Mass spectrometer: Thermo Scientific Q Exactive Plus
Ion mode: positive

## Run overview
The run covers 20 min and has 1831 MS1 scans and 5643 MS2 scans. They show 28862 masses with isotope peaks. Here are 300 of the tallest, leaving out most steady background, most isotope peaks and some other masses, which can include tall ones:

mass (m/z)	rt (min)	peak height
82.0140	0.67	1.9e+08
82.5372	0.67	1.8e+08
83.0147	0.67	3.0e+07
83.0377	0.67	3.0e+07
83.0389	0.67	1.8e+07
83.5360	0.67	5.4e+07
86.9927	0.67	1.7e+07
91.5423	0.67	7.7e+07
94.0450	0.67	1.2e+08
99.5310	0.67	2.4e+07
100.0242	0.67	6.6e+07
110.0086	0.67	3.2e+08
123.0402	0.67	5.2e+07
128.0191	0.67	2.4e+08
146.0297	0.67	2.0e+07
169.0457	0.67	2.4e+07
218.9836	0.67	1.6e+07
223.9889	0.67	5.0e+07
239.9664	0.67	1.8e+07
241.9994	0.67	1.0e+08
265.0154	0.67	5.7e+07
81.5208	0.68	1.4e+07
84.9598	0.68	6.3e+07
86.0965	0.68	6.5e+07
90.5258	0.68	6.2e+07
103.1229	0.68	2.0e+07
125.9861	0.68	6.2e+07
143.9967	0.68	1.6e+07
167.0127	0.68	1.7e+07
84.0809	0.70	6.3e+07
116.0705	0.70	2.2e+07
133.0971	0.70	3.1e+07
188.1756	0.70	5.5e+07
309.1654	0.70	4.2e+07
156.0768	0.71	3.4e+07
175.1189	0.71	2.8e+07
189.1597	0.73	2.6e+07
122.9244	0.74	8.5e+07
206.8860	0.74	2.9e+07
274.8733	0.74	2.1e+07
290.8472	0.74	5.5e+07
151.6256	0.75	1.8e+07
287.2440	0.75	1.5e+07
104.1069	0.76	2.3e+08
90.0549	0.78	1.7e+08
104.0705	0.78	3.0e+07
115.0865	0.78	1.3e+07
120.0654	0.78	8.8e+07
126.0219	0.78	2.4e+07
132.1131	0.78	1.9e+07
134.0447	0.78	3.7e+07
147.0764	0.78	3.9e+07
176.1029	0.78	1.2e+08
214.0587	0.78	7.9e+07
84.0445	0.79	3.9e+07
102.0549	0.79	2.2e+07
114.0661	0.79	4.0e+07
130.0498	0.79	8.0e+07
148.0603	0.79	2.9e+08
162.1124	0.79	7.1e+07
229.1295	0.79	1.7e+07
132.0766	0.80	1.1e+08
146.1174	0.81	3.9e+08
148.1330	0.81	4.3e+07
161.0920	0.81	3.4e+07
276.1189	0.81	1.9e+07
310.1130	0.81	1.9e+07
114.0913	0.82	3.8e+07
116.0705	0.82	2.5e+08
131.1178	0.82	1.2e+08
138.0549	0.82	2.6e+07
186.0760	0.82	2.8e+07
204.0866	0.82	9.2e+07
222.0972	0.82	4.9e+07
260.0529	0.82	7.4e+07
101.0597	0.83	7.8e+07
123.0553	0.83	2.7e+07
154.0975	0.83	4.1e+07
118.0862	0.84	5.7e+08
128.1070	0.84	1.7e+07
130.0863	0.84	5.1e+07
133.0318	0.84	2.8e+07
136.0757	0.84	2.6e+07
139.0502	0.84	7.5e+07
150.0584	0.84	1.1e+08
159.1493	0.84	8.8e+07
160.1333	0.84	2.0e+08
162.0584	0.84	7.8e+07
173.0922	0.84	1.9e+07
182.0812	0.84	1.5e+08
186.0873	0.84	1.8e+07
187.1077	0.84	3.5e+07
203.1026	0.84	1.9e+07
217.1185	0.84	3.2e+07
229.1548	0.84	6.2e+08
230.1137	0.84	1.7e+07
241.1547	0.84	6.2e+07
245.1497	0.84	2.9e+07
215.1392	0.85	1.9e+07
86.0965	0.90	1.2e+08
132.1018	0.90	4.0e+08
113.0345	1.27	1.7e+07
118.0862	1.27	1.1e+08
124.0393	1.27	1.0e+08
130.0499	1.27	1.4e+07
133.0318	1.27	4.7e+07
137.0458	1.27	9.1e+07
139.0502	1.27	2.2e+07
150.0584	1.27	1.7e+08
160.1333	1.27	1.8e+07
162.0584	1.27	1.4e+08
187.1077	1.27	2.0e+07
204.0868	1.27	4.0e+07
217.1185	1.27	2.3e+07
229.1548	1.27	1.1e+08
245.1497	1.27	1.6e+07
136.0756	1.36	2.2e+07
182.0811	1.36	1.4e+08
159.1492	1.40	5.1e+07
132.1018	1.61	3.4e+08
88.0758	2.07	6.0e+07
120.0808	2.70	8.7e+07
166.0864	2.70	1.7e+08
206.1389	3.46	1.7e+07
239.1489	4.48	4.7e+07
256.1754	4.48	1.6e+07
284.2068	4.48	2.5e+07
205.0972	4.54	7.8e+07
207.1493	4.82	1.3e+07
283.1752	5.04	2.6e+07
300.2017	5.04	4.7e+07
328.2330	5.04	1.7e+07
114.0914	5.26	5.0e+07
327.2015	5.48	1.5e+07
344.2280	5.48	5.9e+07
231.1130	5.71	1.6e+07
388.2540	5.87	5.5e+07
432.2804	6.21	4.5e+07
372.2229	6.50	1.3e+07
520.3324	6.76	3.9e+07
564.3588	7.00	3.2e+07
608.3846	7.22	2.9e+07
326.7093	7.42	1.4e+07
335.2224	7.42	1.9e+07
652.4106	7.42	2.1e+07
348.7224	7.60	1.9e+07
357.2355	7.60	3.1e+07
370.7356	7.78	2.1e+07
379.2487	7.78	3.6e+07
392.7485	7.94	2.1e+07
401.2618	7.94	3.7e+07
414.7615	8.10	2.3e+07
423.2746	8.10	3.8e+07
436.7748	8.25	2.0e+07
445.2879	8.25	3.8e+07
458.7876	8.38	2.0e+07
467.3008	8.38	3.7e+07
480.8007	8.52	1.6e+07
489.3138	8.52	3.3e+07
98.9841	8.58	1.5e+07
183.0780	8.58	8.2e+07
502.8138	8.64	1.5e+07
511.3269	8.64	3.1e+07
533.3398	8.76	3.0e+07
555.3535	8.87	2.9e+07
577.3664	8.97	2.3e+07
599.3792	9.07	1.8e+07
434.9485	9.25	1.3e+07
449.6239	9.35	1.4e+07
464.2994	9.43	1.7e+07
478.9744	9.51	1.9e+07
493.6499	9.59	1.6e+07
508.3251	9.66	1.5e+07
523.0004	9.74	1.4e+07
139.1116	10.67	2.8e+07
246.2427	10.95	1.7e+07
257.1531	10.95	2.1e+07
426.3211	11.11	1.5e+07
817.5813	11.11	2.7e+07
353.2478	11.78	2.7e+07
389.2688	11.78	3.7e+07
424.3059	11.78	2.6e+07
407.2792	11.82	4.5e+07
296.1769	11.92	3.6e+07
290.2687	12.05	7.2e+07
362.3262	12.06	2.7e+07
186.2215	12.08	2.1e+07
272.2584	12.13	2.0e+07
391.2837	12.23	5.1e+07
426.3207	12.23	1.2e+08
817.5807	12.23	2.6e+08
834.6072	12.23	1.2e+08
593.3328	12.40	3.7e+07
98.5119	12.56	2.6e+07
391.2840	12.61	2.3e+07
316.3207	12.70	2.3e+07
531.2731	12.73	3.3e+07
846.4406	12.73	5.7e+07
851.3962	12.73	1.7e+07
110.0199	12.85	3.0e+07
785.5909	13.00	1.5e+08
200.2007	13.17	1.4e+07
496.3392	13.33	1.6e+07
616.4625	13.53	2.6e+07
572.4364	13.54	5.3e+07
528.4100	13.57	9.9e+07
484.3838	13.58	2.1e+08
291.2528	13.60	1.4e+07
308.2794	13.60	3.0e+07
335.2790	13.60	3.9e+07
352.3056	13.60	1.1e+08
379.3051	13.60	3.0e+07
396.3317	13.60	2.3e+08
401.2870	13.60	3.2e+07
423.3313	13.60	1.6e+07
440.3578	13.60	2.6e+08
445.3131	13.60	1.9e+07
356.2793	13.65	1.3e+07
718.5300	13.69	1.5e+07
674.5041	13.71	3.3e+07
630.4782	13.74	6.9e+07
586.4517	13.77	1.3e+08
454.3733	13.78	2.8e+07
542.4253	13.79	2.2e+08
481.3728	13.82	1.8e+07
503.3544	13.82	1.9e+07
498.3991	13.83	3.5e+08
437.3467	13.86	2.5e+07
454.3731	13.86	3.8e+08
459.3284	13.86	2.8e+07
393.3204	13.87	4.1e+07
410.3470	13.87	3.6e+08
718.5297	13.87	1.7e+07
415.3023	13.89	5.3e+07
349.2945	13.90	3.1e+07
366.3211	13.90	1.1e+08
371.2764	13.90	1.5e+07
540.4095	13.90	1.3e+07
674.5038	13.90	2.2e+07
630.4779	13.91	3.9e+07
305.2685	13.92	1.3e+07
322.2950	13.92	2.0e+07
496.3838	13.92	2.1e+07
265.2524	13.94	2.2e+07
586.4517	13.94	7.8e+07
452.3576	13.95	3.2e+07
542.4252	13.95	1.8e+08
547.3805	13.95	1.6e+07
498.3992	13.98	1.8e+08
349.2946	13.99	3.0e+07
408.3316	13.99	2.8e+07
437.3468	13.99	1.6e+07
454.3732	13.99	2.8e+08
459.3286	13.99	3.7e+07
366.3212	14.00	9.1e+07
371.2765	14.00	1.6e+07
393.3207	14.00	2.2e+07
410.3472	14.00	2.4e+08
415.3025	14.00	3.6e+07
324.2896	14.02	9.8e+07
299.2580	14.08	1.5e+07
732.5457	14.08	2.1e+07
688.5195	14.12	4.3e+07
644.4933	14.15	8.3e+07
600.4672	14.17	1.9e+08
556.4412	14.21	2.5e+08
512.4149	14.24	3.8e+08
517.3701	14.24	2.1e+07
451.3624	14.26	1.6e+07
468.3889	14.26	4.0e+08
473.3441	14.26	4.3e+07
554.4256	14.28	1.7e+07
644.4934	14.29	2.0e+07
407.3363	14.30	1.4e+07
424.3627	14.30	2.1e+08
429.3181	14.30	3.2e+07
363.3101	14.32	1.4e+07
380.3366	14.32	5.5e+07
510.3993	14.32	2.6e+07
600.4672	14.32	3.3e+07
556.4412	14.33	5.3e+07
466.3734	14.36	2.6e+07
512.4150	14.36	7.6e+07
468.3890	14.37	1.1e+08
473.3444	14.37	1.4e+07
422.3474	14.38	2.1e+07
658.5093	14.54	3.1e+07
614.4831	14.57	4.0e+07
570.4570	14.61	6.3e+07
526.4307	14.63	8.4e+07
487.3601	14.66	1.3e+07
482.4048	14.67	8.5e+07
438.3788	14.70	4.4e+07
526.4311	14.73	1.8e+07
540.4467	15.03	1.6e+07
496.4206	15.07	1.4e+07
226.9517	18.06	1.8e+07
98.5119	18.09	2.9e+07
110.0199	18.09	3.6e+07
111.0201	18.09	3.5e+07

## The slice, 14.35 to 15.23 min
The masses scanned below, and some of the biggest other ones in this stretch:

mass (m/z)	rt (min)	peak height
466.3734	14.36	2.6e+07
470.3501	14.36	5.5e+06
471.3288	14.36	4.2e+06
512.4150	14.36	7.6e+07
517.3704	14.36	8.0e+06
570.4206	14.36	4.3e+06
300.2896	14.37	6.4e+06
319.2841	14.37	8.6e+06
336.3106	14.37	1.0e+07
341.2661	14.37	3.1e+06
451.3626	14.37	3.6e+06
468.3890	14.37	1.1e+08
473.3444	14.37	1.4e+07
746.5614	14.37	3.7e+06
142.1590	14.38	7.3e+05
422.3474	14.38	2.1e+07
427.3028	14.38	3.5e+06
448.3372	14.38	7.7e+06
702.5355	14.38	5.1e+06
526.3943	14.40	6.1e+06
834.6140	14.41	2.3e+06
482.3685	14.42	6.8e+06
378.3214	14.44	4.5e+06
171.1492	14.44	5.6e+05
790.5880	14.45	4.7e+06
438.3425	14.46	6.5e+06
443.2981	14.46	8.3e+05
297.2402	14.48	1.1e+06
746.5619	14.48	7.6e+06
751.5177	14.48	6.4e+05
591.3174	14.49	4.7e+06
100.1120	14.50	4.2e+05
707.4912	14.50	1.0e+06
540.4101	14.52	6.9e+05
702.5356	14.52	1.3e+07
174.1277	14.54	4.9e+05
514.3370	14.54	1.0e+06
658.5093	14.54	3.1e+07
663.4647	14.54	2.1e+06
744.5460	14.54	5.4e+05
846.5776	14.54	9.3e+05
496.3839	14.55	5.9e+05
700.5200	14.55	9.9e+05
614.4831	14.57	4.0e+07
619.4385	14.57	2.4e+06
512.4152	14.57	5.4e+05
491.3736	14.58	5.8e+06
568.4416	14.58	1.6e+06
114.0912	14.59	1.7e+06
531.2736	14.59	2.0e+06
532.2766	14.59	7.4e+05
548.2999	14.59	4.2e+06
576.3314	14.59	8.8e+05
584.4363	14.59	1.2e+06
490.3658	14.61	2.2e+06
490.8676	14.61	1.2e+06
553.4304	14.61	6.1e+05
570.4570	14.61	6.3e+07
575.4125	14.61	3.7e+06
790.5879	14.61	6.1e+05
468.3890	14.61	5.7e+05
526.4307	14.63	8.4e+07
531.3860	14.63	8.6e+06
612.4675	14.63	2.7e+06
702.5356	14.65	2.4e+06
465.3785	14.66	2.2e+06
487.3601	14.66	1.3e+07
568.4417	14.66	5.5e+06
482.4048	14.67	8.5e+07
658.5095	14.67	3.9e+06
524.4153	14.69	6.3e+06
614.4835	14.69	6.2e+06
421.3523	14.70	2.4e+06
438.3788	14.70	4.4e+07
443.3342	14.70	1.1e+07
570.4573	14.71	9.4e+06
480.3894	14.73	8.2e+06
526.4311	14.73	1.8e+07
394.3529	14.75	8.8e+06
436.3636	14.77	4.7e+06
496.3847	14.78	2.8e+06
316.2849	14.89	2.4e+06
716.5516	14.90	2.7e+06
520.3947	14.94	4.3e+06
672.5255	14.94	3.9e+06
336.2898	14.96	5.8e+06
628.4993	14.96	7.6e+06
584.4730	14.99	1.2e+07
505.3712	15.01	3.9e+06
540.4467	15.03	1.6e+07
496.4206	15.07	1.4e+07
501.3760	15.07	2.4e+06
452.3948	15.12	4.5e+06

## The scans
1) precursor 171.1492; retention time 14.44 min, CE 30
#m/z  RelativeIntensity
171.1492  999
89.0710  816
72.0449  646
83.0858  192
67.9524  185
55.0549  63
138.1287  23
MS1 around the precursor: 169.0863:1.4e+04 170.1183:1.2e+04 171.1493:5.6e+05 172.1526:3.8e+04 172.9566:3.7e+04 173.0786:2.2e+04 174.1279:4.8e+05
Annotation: Likely formula C9H18N2O ([M+H]+, ion C9H19N2O+). (p = 0.89).
Possible structures for C9H18N2O [M+H]+ (probability): 3-Cyclohexyl-1,1-dimethylurea, CN(C)C(=O)NC1CCCCC1 (0.28) | other (0.72)
Annotated peaks: m/z 55.0549 C4H7+ | m/z 72.0449 C3H6NO+ loss of C6H13N | m/z 83.0858 C6H11+ loss of C3H8N2O | m/z 89.0710 C3H9N2O+ loss of C6H10 | m/z 171.1492 precursor

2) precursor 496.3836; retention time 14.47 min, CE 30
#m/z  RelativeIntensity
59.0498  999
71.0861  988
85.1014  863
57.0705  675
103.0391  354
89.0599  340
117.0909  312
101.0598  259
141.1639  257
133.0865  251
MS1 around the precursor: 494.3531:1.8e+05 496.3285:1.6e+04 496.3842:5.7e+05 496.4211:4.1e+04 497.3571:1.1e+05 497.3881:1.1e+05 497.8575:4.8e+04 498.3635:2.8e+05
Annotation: Best ion formula, uncertain: C25H54NO8+. (p = 0.66).
Annotated peaks: m/z 57.0705 C4H9+ | m/z 59.0498 C3H7O+ | m/z 71.0861 C5H11+ | m/z 85.1014 C6H13+ | m/z 89.0599 C4H9O2+ | m/z 101.0598 C5H9O2+ | m/z 103.0391 C4H7O3+ | m/z 117.0909 C6H13O2+ | m/z 141.1639 C10H21+

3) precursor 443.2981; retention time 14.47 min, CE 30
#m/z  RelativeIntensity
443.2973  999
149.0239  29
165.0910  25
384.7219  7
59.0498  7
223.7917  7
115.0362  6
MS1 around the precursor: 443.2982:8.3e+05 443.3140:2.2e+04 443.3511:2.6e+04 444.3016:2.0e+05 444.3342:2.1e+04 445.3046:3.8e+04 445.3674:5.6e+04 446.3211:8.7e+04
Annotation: Best ion formula, uncertain: C22H44NaO7+. This ion alone may not settle the call.

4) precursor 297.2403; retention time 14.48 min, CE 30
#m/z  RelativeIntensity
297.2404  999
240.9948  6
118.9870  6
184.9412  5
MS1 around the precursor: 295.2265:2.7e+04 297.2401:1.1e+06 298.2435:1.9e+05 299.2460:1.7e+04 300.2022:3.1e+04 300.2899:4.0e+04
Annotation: Composition C16H34NaO3+; not identified further. This ion alone may not settle the call.

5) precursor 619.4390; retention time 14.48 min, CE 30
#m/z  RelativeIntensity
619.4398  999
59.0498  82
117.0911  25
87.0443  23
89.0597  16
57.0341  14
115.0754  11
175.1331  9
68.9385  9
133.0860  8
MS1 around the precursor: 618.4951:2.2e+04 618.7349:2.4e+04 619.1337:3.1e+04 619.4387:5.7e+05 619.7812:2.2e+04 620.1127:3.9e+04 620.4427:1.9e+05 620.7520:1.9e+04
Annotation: Likely formula C31H64O10 ([M+Na]+, ion C31H64NaO10+). (p = 0.89). Class: Organooxygen compounds. This ion alone may not settle the call.
Annotated peaks: m/z 57.0341 C3H5O+ | m/z 59.0498 C3H7O+ | m/z 87.0443 C4H7O2+ | m/z 89.0597 C4H9O2+ | m/z 115.0754 C6H11O2+ | m/z 117.0911 C6H13O2+ | m/z 175.1331 C9H19O3+ | m/z 619.4398 precursor

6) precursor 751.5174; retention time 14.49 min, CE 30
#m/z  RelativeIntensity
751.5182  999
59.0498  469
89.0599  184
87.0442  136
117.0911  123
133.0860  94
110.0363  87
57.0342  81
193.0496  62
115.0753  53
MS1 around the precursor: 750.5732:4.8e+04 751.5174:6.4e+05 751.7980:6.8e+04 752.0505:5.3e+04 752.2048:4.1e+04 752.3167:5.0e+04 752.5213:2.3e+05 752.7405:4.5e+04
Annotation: Best ion formula, uncertain: C37H76NaO13+. This ion alone may not settle the call. (p = 0.71).
Annotated peaks: m/z 57.0342 C3H5O+ | m/z 59.0498 C3H7O+ | m/z 87.0442 C4H7O2+ | m/z 89.0599 C4H9O2+ | m/z 110.0363 C6H6O2+• | m/z 115.0753 C6H11O2+ | m/z 117.0911 C6H13O2+ | m/z 193.0496 C10H9O4+ | m/z 751.5182 precursor

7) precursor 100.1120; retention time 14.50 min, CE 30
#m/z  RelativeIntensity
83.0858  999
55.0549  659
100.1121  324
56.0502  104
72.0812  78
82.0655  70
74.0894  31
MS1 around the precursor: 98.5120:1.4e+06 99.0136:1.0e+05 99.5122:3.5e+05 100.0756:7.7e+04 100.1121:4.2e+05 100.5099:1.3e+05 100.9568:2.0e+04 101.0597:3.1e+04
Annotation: Likely formula C6H13N ([M+H]+, ion C6H14N+). (p = 0.89) The spectrum may be mixed.
Possible structures for C6H13N [M+H]+ (probability): Cyclohexylamine, NC1CCCCC1 (0.21) | CC1CCCCN1 (0.05) | other (0.74)
Annotated peaks: m/z 55.0549 C4H7+ loss of C2H7N | m/z 56.0502 C3H6N+ loss of C3H8 | m/z 72.0812 C4H10N+ loss of C2H4 | m/z 83.0858 C6H11+ loss of NH3 | m/z 100.1121 precursor

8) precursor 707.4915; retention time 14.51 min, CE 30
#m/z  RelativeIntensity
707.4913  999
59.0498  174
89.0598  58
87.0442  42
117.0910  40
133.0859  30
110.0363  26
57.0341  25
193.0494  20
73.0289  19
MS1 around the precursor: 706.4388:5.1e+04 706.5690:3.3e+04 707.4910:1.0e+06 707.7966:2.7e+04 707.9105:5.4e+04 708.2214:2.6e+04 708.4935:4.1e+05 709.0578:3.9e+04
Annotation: Best ion formula, uncertain: C35H72NaO12+. This ion alone may not settle the call. (p = 0.73).
Annotated peaks: m/z 57.0341 C3H5O+ | m/z 59.0498 C3H7O+ | m/z 73.0289 C3H5O2+ | m/z 87.0442 C4H7O2+ | m/z 89.0598 C4H9O2+ | m/z 110.0363 C6H6O2+• | m/z 117.0910 C6H13O2+ | m/z 193.0494 C10H9O4+ | m/z 707.4913 precursor

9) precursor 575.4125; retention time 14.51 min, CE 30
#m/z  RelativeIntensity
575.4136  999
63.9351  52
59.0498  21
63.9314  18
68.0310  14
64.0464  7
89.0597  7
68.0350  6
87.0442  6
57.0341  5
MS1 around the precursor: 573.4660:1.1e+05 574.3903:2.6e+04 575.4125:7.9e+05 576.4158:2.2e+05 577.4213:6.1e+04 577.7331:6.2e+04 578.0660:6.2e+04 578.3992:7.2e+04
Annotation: Composition C29H60NaO9+; not identified further. This ion alone may not settle the call.

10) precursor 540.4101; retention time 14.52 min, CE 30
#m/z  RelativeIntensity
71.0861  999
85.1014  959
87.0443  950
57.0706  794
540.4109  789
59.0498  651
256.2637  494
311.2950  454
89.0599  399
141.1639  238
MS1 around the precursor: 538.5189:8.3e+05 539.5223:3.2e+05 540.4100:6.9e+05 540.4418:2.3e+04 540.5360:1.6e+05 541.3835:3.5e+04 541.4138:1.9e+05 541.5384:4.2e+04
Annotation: Best ion formula, uncertain: C27H58NO9+. (p = 0.54).
Annotated peaks: m/z 57.0706 C4H9+ | m/z 59.0498 C3H7O+ | m/z 71.0861 C5H11+ | m/z 85.1014 C6H13+ | m/z 87.0443 C4H7O2+ | m/z 89.0599 C4H9O2+ | m/z 141.1639 C10H21+ | m/z 256.2637 C16H34NO+ | m/z 540.4109 precursor

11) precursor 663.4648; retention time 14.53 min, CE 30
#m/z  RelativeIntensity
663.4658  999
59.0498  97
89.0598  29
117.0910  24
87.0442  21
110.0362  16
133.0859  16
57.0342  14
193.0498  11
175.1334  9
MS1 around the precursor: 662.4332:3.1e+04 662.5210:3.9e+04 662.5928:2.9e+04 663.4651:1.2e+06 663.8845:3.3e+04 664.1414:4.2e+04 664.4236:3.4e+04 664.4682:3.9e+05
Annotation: Likely formula C33H68O11 ([M+Na]+, ion C33H68NaO11+). (p = 0.87). Class: Organooxygen compounds. This ion alone may not settle the call.
Annotated peaks: m/z 57.0342 C3H5O+ | m/z 59.0498 C3H7O+ | m/z 87.0442 C4H7O2+ | m/z 89.0598 C4H9O2+ | m/z 110.0362 C6H6O2+• | m/z 117.0910 C6H13O2+ | m/z 175.1334 C9H19O3+ | m/z 193.0498 C10H9O4+ | m/z 663.4658 precursor

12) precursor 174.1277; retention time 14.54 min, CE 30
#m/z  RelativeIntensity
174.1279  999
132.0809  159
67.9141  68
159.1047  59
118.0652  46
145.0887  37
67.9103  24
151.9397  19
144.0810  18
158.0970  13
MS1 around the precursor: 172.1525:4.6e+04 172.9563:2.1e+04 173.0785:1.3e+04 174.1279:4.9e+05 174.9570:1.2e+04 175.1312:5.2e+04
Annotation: [M+H]+ of C12H15N; a weak lead is 2,2,4-Trimethyl-1,2-dihydroquinoline, CC1=CC(C)(C)Nc2ccccc21 or something close to it. (p = 0.70). Class: Quinolines and derivatives.
Possible structures for C12H15N [M+H]+ (probability): 2,2,4-Trimethyl-1,2-dihydroquinoline, CC1=CC(C)(C)Nc2ccccc21 (0.42) | other (0.58)
Annotated peaks: m/z 118.0652 C8H8N+ loss of C4H8 | m/z 132.0809 C9H10N+ loss of C3H6 | m/z 144.0810 C10H10N+ loss of C2H6 | m/z 145.0887 C10H11N+• | m/z 158.0970 C11H12N+ loss of CH4 | m/z 159.1047 C11H13N+• | m/z 174.1279 precursor

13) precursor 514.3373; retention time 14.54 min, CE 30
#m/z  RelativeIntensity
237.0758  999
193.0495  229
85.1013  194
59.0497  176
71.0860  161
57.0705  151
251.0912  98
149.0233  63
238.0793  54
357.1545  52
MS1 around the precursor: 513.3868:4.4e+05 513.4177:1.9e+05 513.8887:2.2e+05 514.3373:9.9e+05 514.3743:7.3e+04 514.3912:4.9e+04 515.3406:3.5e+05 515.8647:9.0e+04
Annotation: Best ion formula, uncertain: C27H48NO8+. (p = 0.61).
Annotated peaks: m/z 57.0705 C4H9+ | m/z 59.0497 C3H7O+ | m/z 71.0860 C5H11+ | m/z 85.1013 C6H13+ | m/z 149.0233 C8H5O3+ | m/z 193.0495 C10H9O4+ | m/z 237.0758 C12H13O5+ | m/z 251.0912 C13H15O5+ | m/z 357.1545 C17H25O8+

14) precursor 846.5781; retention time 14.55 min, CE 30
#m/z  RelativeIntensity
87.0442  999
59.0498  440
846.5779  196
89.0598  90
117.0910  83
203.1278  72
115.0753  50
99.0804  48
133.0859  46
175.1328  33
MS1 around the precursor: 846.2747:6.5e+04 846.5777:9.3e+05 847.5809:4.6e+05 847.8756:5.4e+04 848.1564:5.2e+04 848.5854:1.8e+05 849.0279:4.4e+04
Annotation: By mass alone: 117.0910 C6H13O2+, 115.0753 C6H11O2+, 89.0598 C4H9O2+, 87.0442 C4H7O2+, 59.0498 C3H7O+. No confident formula. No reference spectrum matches.

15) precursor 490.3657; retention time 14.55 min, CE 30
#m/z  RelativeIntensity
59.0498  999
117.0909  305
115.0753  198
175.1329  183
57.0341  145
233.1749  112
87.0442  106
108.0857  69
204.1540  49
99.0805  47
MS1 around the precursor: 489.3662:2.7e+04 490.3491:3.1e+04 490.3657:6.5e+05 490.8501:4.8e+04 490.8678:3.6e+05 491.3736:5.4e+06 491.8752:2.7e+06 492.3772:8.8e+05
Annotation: By mass alone: 117.0909 C6H13O2+, 115.0753 C6H11O2+, 87.0442 C4H7O2+, 59.0498 C3H7O+, 57.0341 C3H5O+. No confident formula. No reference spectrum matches.

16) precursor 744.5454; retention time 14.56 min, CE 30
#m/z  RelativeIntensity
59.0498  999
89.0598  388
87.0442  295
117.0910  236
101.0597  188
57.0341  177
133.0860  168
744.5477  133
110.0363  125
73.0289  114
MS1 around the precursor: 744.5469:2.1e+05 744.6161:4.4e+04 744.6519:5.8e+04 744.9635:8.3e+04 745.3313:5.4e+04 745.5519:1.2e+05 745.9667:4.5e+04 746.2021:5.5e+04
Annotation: Best ion formula, uncertain: C37H78NO13+. The call may need more than this one scan. (p = 0.52) The spectrum may be mixed.
Annotated peaks: m/z 57.0341 C3H5O+ | m/z 59.0498 C3H7O+ | m/z 73.0289 C3H5O2+ | m/z 87.0442 C4H7O2+ | m/z 89.0598 C4H9O2+ | m/z 101.0597 C5H9O2+ | m/z 110.0363 C6H6O2+• | m/z 117.0910 C6H13O2+ | m/z 744.5477 precursor

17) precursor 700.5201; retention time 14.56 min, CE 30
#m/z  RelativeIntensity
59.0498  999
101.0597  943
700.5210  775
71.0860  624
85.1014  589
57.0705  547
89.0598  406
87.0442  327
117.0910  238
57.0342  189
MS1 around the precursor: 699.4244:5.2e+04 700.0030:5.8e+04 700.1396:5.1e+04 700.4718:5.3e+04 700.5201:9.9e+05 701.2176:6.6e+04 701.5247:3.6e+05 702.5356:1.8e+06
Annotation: Likely formula C35H70O12 ([M+NH4]+, ion C35H74NO12+). (p = 0.78).
Annotated peaks: m/z 57.0342 C3H5O+ | m/z 57.0705 C4H9+ | m/z 59.0498 C3H7O+ | m/z 71.0860 C5H11+ | m/z 85.1014 C6H13+ | m/z 87.0442 C4H7O2+ | m/z 89.0598 C4H9O2+ | m/z 101.0597 C5H9O2+ | m/z 117.0910 C6H13O2+ | m/z 700.5210 precursor

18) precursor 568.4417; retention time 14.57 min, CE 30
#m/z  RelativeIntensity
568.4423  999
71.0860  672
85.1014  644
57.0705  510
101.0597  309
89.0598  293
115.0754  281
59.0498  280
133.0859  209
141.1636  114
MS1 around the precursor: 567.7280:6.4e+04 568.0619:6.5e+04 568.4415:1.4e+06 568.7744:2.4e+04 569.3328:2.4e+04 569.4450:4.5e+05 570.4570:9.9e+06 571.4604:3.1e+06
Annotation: Likely formula C29H58O9 ([M+NH4]+, ion C29H62NO9+). (p = 0.88).
Annotated peaks: m/z 57.0705 C4H9+ | m/z 59.0498 C3H7O+ | m/z 71.0860 C5H11+ | m/z 85.1014 C6H13+ | m/z 89.0598 C4H9O2+ | m/z 101.0597 C5H9O2+ | m/z 115.0754 C6H11O2+ | m/z 141.1636 C10H21+ | m/z 568.4423 precursor

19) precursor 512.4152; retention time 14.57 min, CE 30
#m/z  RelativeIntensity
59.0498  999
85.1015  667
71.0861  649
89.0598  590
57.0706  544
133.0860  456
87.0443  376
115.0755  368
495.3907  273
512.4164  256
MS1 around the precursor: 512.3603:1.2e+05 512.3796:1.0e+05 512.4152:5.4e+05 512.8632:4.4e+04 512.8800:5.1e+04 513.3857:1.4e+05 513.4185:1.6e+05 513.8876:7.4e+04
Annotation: Likely formula C26H54O8 ([M+NH4]+, ion C26H58NO8+). (p = 0.97). Class: Organooxygen compounds.
Possible structures for C26H54O8 [M+NH4]+ (probability): CCCCCCCCCCOCC(C)OCC(C)OCCOCCOCCOCCOCCO (in silico) (0.20) | Dodecylheptaglycol, CCCCCCCCCCCCOCCOCCOCCOCCOCCOCCOCCO (0.03) | other (0.77)
Annotated peaks: m/z 57.0706 C4H9+ | m/z 59.0498 C3H7O+ | m/z 71.0861 C5H11+ | m/z 85.1015 C6H13+ | m/z 87.0443 C4H7O2+ | m/z 89.0598 C4H9O2+ | m/z 115.0755 C6H11O2+ | m/z 495.3907 C26H55O8+ loss of NH3 | m/z 512.4164 precursor

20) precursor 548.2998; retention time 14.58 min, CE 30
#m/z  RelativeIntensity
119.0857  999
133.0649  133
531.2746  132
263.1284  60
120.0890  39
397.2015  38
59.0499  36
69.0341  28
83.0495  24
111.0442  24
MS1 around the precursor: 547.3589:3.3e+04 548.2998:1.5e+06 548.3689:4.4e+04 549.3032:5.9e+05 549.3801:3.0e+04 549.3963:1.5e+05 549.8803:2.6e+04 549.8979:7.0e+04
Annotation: Neutral losses: NH3 to 531.2746. Formula candidates: C33H42NO6+, score 0.74. Assuming C33H42NO6+: fragments: 531.2746 C33H39O6+, 263.1284 C15H19O4+, 133.0649 C9H9O+, 119.0857 C9H11+. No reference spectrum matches.

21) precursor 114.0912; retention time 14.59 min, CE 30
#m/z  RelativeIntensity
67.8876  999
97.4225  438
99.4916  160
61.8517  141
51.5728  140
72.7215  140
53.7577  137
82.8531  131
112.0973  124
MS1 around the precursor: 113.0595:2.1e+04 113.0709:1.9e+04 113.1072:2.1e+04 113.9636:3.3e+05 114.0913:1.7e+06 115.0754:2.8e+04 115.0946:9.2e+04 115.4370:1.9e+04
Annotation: Best ion formula, uncertain: C6H12NO+. This scan alone may not settle the call. Much of the strong signal is not assigned to this ion.

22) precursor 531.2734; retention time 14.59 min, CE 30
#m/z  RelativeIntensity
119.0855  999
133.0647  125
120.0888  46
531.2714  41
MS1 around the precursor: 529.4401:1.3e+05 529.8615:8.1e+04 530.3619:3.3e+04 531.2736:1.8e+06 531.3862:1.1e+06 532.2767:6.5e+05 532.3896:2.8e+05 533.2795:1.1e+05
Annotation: Formula candidates: C33H39O6+, score 0.54; C25H43N2O8S+, score 0.23. Assuming C33H39O6+: assigned ions: 133.0647 C9H9O+, 119.0855 C9H11+. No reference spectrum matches.

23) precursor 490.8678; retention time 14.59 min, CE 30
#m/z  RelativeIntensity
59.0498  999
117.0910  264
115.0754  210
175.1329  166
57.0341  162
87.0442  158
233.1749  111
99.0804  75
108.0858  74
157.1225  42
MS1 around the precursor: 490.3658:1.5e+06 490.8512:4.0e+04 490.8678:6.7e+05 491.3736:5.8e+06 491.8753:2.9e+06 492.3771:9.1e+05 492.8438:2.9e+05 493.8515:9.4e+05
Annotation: By mass alone: 117.0910 C6H13O2+, 115.0754 C6H11O2+, 99.0804 C6H11O+, 87.0442 C4H7O2+, 59.0498 C3H7O+, 57.0341 C3H5O+. No confident formula. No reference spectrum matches. The spectrum may be mixed.

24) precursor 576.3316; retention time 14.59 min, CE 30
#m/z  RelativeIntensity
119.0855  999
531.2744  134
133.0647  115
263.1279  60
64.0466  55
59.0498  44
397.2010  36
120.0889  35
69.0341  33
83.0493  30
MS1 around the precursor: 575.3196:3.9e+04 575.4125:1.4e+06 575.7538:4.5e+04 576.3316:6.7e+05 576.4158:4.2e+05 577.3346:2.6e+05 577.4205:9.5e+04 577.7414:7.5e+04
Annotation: Neutral losses: C2H7N to 531.2744. Formula candidates: C35H46NO6+, score 0.72. Assuming C35H46NO6+: assigned ions: 531.2744 C33H39O6+, 263.1279 C15H19O4+, 133.0647 C9H9O+, 119.0855 C9H11+, 59.0498 C3H7O+. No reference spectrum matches.

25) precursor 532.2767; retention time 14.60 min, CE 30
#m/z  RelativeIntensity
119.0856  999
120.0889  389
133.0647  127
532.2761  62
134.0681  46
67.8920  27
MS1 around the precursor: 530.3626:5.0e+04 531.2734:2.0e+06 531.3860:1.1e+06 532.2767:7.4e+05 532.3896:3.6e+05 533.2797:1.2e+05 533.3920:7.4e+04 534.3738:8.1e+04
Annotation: By mass alone: 119.0856 C9H11+. No confident formula. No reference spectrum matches.

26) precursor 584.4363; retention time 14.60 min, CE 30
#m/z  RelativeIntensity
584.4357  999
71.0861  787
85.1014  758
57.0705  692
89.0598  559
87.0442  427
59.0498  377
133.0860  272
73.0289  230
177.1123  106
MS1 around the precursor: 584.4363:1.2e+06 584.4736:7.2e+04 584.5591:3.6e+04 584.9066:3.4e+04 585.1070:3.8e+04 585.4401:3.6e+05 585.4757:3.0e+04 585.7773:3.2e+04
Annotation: Likely formula C29H58O10 ([M+NH4]+, ion C29H62NO10+). (p = 0.74).
Annotated peaks: m/z 57.0705 C4H9+ | m/z 59.0498 C3H7O+ | m/z 71.0861 C5H11+ | m/z 73.0289 C3H5O2+ | m/z 85.1014 C6H13+ | m/z 87.0442 C4H7O2+ | m/z 89.0598 C4H9O2+ | m/z 177.1123 C8H17O4+ | m/z 584.4357 precursor

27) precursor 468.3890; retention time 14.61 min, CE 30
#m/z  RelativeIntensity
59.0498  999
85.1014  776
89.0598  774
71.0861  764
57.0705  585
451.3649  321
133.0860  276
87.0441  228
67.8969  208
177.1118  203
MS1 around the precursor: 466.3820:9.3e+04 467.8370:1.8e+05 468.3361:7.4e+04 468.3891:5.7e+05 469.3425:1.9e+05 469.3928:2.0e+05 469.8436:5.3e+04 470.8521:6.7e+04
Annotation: Likely formula C24H50O7 ([M+NH4]+, ion C24H54NO7+). (p = 0.96). Class: Organooxygen compounds.
Possible structures for C24H50O7 [M+NH4]+ (probability): CCCCCCCCCCOCC(C)OCC(C)OCCOCCOCCOCCO (in silico) (0.17) | other (0.83)
Annotated peaks: m/z 57.0705 C4H9+ | m/z 59.0498 C3H7O+ | m/z 71.0861 C5H11+ | m/z 85.1014 C6H13+ | m/z 87.0441 C4H7O2+ | m/z 451.3649 C24H51O7+ loss of NH3

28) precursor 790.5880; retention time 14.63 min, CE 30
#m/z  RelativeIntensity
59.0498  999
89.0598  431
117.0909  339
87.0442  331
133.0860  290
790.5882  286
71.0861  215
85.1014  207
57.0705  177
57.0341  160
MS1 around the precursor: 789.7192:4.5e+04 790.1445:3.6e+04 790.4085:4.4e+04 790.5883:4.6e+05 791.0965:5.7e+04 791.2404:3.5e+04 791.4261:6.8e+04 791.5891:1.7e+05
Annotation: [M+NH4]+ of C39H80O14; a weak lead is CCCCCCCCCCCCCOCCOCCOCCOCCOCCOCCOCCOCCOCCOCCOCCOCCOCCO or something close to it. (p = 0.52).
Possible structures for C39H80O14 [M+NH4]+ (probability): CCCCCCCCCCCCCOCCOCCOCCOCCOCCOCCOCCOCCOCCOCCOCCOCCOCCO (0.15) | CCCCCCCCCCOCC(C)OCC(C)OCC(C)OCCOCCOCCOCCOCCOCCOCCOCCOCCOCCO (in silico) (0.09) | other (0.76)
Annotated peaks: m/z 57.0341 C3H5O+ | m/z 57.0705 C4H9+ | m/z 59.0498 C3H7O+ | m/z 71.0861 C5H11+ | m/z 85.1014 C6H13+ | m/z 87.0442 C4H7O2+ | m/z 89.0598 C4H9O2+ | m/z 117.0909 C6H13O2+ | m/z 790.5882 precursor

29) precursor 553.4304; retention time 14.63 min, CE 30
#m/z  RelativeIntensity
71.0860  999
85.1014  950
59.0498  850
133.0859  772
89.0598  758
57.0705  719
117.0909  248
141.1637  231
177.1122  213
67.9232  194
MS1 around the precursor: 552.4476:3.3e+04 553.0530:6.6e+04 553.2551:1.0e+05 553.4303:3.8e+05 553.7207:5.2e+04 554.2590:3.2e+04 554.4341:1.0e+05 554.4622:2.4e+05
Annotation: Comes out with scan 9, and the two masses fit one molecule, C29H60O9, as [M+Na]+ there and [M+H]+ here. The ion is then C29H61O9+.
Possible structures for C29H60O9 [M+H]+ (probability): CCCCCCCCCCCCCOCCOCCOCCOCCOCCOCCOCCOCCO (0.08) | CCCCCCCCCCCCOCC(C)OCCOCCOCCOCCOCCOCCOCCO (0.06) | other (0.86)
Annotated peaks: m/z 57.0705 C4H9+ | m/z 59.0498 C3H7O+ | m/z 71.0860 C5H11+ | m/z 85.1014 C6H13+ | m/z 89.0598 C4H9O2+ | m/z 117.0909 C6H13O2+ | m/z 141.1637 C10H21+ | m/z 177.1122 C8H17O4+

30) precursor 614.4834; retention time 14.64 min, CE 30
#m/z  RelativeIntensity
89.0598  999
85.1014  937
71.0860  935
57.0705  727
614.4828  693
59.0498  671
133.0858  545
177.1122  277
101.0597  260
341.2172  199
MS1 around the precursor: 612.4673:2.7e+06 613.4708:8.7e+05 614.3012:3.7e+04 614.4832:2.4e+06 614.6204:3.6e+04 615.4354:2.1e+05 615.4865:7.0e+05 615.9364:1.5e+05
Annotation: Appears at about the same time as scan 5, and the two masses fit one molecule, C31H64O10, as [M+Na]+ there and [M+NH4]+ here. [M+NH4]+ of C31H64O10; a weak lead is CCCCCCCCCCOCC(C)OCC(C)OCC(C)OCCOCCOCCOCCOCCOCCO or something close to it. (p = 0.60). Class: Organooxygen compounds.
Annotated peaks: m/z 57.0705 C4H9+ | m/z 59.0498 C3H7O+ | m/z 71.0860 C5H11+ | m/z 85.1014 C6H13+ | m/z 89.0598 C4H9O2+ | m/z 101.0597 C5H9O2+ | m/z 177.1122 C8H17O4+ | m/z 341.2172 C15H33O8+ | m/z 614.4828 precursor

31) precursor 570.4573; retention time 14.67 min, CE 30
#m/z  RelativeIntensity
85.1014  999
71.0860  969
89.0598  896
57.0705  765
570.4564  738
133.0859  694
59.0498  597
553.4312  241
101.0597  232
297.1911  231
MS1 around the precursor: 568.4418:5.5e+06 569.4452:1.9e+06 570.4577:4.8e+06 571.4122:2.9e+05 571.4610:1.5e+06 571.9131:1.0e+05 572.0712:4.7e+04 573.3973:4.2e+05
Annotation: Elutes with scan 29, and together they fit one molecule, C29H60O9, as [M+H]+ there and [M+NH4]+ here. So this ion is probably C29H64NO9+.
Possible structures for C29H60O9 [M+NH4]+ (probability): CCCCCCCCCCOCC(C)OCC(C)OCC(C)OCCOCCOCCOCCOCCO (in silico) (0.21) | other (0.79)
Annotated peaks: m/z 57.0705 C4H9+ | m/z 59.0498 C3H7O+ | m/z 71.0860 C5H11+ | m/z 85.1014 C6H13+ | m/z 89.0598 C4H9O2+ | m/z 101.0597 C5H9O2+ | m/z 297.1911 C13H29O7+ | m/z 553.4312 C29H61O9+ loss of NH3 | m/z 570.4564 precursor

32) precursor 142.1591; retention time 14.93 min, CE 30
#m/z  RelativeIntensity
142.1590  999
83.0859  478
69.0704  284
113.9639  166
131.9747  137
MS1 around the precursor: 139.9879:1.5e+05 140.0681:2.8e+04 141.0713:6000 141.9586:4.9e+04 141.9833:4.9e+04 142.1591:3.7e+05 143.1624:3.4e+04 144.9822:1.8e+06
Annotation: Composition C9H20N+; not identified further. (p = 1.00).
Annotated peaks: m/z 69.0704 C5H9+ loss of C4H11N | m/z 83.0859 C6H11+ loss of C3H9N | m/z 142.1590 precursor

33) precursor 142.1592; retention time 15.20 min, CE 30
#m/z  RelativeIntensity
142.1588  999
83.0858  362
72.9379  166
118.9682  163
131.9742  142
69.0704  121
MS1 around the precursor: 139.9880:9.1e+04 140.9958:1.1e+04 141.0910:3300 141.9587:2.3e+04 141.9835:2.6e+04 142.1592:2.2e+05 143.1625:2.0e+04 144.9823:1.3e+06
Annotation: Composition C9H20N+; not identified further. (p = 1.00).
Annotated peaks: m/z 69.0704 C5H9+ loss of C4H11N | m/z 83.0858 C6H11+ loss of C3H9N | m/z 142.1588 precursor

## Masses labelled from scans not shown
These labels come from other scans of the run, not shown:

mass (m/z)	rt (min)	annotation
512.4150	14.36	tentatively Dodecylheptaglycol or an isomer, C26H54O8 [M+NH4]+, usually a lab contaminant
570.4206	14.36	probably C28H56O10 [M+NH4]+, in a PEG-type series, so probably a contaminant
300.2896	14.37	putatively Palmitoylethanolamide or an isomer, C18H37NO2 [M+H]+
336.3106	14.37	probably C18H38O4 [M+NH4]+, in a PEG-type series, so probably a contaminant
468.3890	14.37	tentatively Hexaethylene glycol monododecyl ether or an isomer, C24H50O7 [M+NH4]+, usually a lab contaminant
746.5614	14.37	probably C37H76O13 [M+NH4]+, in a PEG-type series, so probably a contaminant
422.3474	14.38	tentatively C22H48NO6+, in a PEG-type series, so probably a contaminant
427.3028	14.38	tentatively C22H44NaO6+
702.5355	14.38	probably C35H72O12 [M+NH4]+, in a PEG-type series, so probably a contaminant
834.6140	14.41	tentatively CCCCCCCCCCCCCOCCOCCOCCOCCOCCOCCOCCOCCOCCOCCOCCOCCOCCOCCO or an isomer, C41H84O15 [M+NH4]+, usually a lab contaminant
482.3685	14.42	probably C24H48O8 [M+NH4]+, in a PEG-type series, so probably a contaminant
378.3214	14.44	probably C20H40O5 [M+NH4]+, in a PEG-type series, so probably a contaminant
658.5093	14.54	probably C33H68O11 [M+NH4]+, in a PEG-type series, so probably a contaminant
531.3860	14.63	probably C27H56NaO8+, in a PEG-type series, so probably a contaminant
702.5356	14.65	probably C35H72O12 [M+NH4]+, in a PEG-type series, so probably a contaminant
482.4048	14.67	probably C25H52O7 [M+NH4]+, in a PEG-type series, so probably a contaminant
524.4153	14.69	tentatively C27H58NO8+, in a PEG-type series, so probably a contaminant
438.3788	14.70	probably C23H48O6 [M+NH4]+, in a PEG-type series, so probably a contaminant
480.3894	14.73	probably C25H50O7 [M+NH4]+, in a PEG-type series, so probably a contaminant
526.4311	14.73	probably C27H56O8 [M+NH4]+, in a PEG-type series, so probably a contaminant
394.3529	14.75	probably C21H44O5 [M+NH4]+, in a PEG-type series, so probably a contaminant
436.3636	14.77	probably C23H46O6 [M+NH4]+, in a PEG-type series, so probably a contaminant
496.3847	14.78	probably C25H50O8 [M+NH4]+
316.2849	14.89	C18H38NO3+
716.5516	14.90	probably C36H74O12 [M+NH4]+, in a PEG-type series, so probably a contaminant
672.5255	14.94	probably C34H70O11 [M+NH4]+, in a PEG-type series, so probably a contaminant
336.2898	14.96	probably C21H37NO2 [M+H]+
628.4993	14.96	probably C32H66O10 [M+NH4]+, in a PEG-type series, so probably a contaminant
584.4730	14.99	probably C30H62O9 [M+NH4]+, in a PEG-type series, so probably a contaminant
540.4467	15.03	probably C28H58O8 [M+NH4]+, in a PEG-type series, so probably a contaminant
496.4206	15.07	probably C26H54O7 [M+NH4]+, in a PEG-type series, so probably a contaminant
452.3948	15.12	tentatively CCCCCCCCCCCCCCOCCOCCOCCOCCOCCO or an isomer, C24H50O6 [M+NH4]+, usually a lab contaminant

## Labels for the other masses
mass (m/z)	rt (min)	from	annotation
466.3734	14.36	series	likely a PEG-type polymer or detergent, one of a series 44.026 Da apart in neutral mass
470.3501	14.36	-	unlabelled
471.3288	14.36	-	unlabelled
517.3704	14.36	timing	probably [M+Na]+ of the molecule that gives 512.4150 (tentatively Dodecylheptaglycol or an isomer), usually a lab contaminant
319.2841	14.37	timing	probably [M+H]+ of the molecule that gives 336.3106 (C18H38O4), in a PEG-type series, so probably a contaminant
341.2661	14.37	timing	probably [M+Na]+ of the molecule that gives 336.3106 (C18H38O4), in a PEG-type series, so probably a contaminant
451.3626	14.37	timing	probably [M+H]+ of the molecule that gives 468.3890 (tentatively Hexaethylene glycol monododecyl ether or an isomer), usually a lab contaminant
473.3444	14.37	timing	probably [M+Na]+ of the molecule that gives 468.3890 (tentatively Hexaethylene glycol monododecyl ether or an isomer), usually a lab contaminant
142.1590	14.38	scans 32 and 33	C9H20N+
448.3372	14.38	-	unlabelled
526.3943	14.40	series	likely a PEG-type polymer or detergent, one of a series 44.026 Da apart in neutral mass
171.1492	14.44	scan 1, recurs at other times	probably C9H18N2O [M+H]+ (perhaps background, or a peak's tail)
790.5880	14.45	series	likely a PEG-type polymer or detergent, one of a series 44.026 Da apart in neutral mass
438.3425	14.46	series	likely a PEG-type polymer or detergent, one of a series 44.026 Da apart in neutral mass
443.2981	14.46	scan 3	tentatively C22H44NaO7+
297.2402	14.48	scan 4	probably C16H34NaO3+
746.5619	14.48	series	likely a PEG-type polymer or detergent, one of a series 44.026 Da apart in neutral mass
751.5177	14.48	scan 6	tentatively C37H76NaO13+
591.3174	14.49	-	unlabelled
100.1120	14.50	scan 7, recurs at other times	probably C6H13N [M+H]+ (the spectrum may be mixed) (perhaps background, or a peak's tail)
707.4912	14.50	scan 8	tentatively C35H72NaO12+
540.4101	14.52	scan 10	tentatively C27H58NO9+
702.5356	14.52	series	likely a PEG-type polymer or detergent, one of a series 44.026 Da apart in neutral mass
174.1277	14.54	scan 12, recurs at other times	tentatively 2,2,4-Trimethyl-1,2-dihydroquinoline or an isomer, C12H15N [M+H]+, usually a lab contaminant (perhaps background, or a peak's tail)
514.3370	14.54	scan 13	tentatively C27H48NO8+
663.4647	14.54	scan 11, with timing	probably [M+Na]+ of the molecule that gives 658.5093 (C33H68O11), in a PEG-type series, so probably a contaminant
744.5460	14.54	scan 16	tentatively C37H78NO13+ (the spectrum may be mixed)
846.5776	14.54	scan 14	unlabelled
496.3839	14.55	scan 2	tentatively C25H54NO8+
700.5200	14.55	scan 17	probably C35H70O12 [M+NH4]+
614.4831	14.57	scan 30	tentatively CCCCCCCCCCOCC(C)OCC(C)OCC(C)OCCOCCOCCOCCOCCOCCO or an isomer, C31H64O10 [M+NH4]+, usually a lab contaminant
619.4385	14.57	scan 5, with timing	probably [M+Na]+ of the molecule that gives 614.4831 (C31H64O10), usually a lab contaminant
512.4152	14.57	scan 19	probably C26H54O8 [M+NH4]+
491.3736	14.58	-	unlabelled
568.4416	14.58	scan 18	probably C29H58O9 [M+NH4]+
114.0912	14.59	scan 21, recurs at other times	tentatively C6H12NO+ (the spectrum may be mixed) (perhaps background, or a peak's tail)
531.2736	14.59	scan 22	unlabelled
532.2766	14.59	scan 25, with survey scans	probably an isotope peak of 531.2736
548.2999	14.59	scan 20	unlabelled
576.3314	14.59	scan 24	unlabelled
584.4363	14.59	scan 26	probably C29H58O10 [M+NH4]+
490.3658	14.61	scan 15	unlabelled
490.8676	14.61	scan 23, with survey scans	probably an isotope peak of 490.3658
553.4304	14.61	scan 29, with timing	probably [M+H]+ of the molecule that gives 570.4570 (C29H60O9), in a PEG-type series, so probably a contaminant
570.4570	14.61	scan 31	probably C29H60O9 [M+NH4]+, in a PEG-type series, so probably a contaminant
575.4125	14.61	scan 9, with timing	probably [M+Na]+ of the molecule that gives 570.4570 (C29H60O9), in a PEG-type series, so probably a contaminant
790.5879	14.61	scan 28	tentatively CCCCCCCCCCCCCOCCOCCOCCOCCOCCOCCOCCOCCOCCOCCOCCOCCOCCO or an isomer, C39H80O14 [M+NH4]+, usually a lab contaminant
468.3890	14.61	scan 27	probably C24H50O7 [M+NH4]+
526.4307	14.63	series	likely a PEG-type polymer or detergent, one of a series 44.026 Da apart in neutral mass
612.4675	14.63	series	likely a PEG-type polymer or detergent, one of a series 44.026 Da apart in neutral mass
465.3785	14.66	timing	probably [M+H]+ of the molecule that gives 482.4048 (C25H52O7), in a PEG-type series, so probably a contaminant
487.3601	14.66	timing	probably [M+Na]+ of the molecule that gives 482.4048 (C25H52O7), in a PEG-type series, so probably a contaminant
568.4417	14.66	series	likely a PEG-type polymer or detergent, one of a series 44.026 Da apart in neutral mass
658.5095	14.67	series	likely a PEG-type polymer or detergent, one of a series 44.026 Da apart in neutral mass
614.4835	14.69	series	likely a PEG-type polymer or detergent, one of a series 44.026 Da apart in neutral mass
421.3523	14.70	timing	probably [M+H]+ of the molecule that gives 438.3788 (C23H48O6), in a PEG-type series, so probably a contaminant
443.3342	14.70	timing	probably [M+Na]+ of the molecule that gives 438.3788 (C23H48O6), in a PEG-type series, so probably a contaminant
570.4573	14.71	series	likely a PEG-type polymer or detergent, one of a series 44.026 Da apart in neutral mass
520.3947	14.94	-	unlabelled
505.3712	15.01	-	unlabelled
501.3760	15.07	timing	probably [M+Na]+ of the molecule that gives 496.4206 (C26H54O7), in a PEG-type series, so probably a contaminant

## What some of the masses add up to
- At 14.36 min, 2 masses probably come from one molecule, tentatively Dodecylheptaglycol or an isomer (C26H54O8), usually a lab contaminant: 512.4150 [M+NH4]+ and 517.3704 [M+Na]+.
- At 14.37 min, 3 masses probably come from one molecule, tentatively Hexaethylene glycol monododecyl ether or an isomer (C24H50O7), usually a lab contaminant: 468.3890 [M+NH4]+, 451.3626 [M+H]+ and 473.3444 [M+Na]+.
- At 14.37 min, 3 masses probably come from one molecule, C18H38O4, in a PEG-type series, so probably a contaminant: 336.3106 [M+NH4]+, 319.2841 [M+H]+ and 341.2661 [M+Na]+.
- At 14.54 min, 2 masses probably come from one molecule, C33H68O11, in a PEG-type series, so probably a contaminant: 658.5093 [M+NH4]+ and 663.4647 [M+Na]+.
- At 14.57 min, 2 masses probably come from one molecule, tentatively CCCCCCCCCCOCC(C)OCC(C)OCC(C)OCCOCCOCCOCCOCCOCCO or an isomer (C31H64O10), usually a lab contaminant: 614.4831 [M+NH4]+ and 619.4385 [M+Na]+.
- At 14.61 min, 3 masses probably come from one molecule, C29H60O9, in a PEG-type series, so probably a contaminant: 570.4570 [M+NH4]+, 553.4304 [M+H]+ and 575.4125 [M+Na]+.
- At 14.67 min, 3 masses probably come from one molecule, C25H52O7, in a PEG-type series, so probably a contaminant: 482.4048 [M+NH4]+, 465.3785 [M+H]+ and 487.3601 [M+Na]+.
- At 14.70 min, 3 masses probably come from one molecule, C23H48O6, in a PEG-type series, so probably a contaminant: 438.3788 [M+NH4]+, 421.3523 [M+H]+ and 443.3342 [M+Na]+.
- At 15.07 min, 2 masses probably come from one molecule, C26H54O7, in a PEG-type series, so probably a contaminant: 496.4206 [M+NH4]+ and 501.3760 [M+Na]+.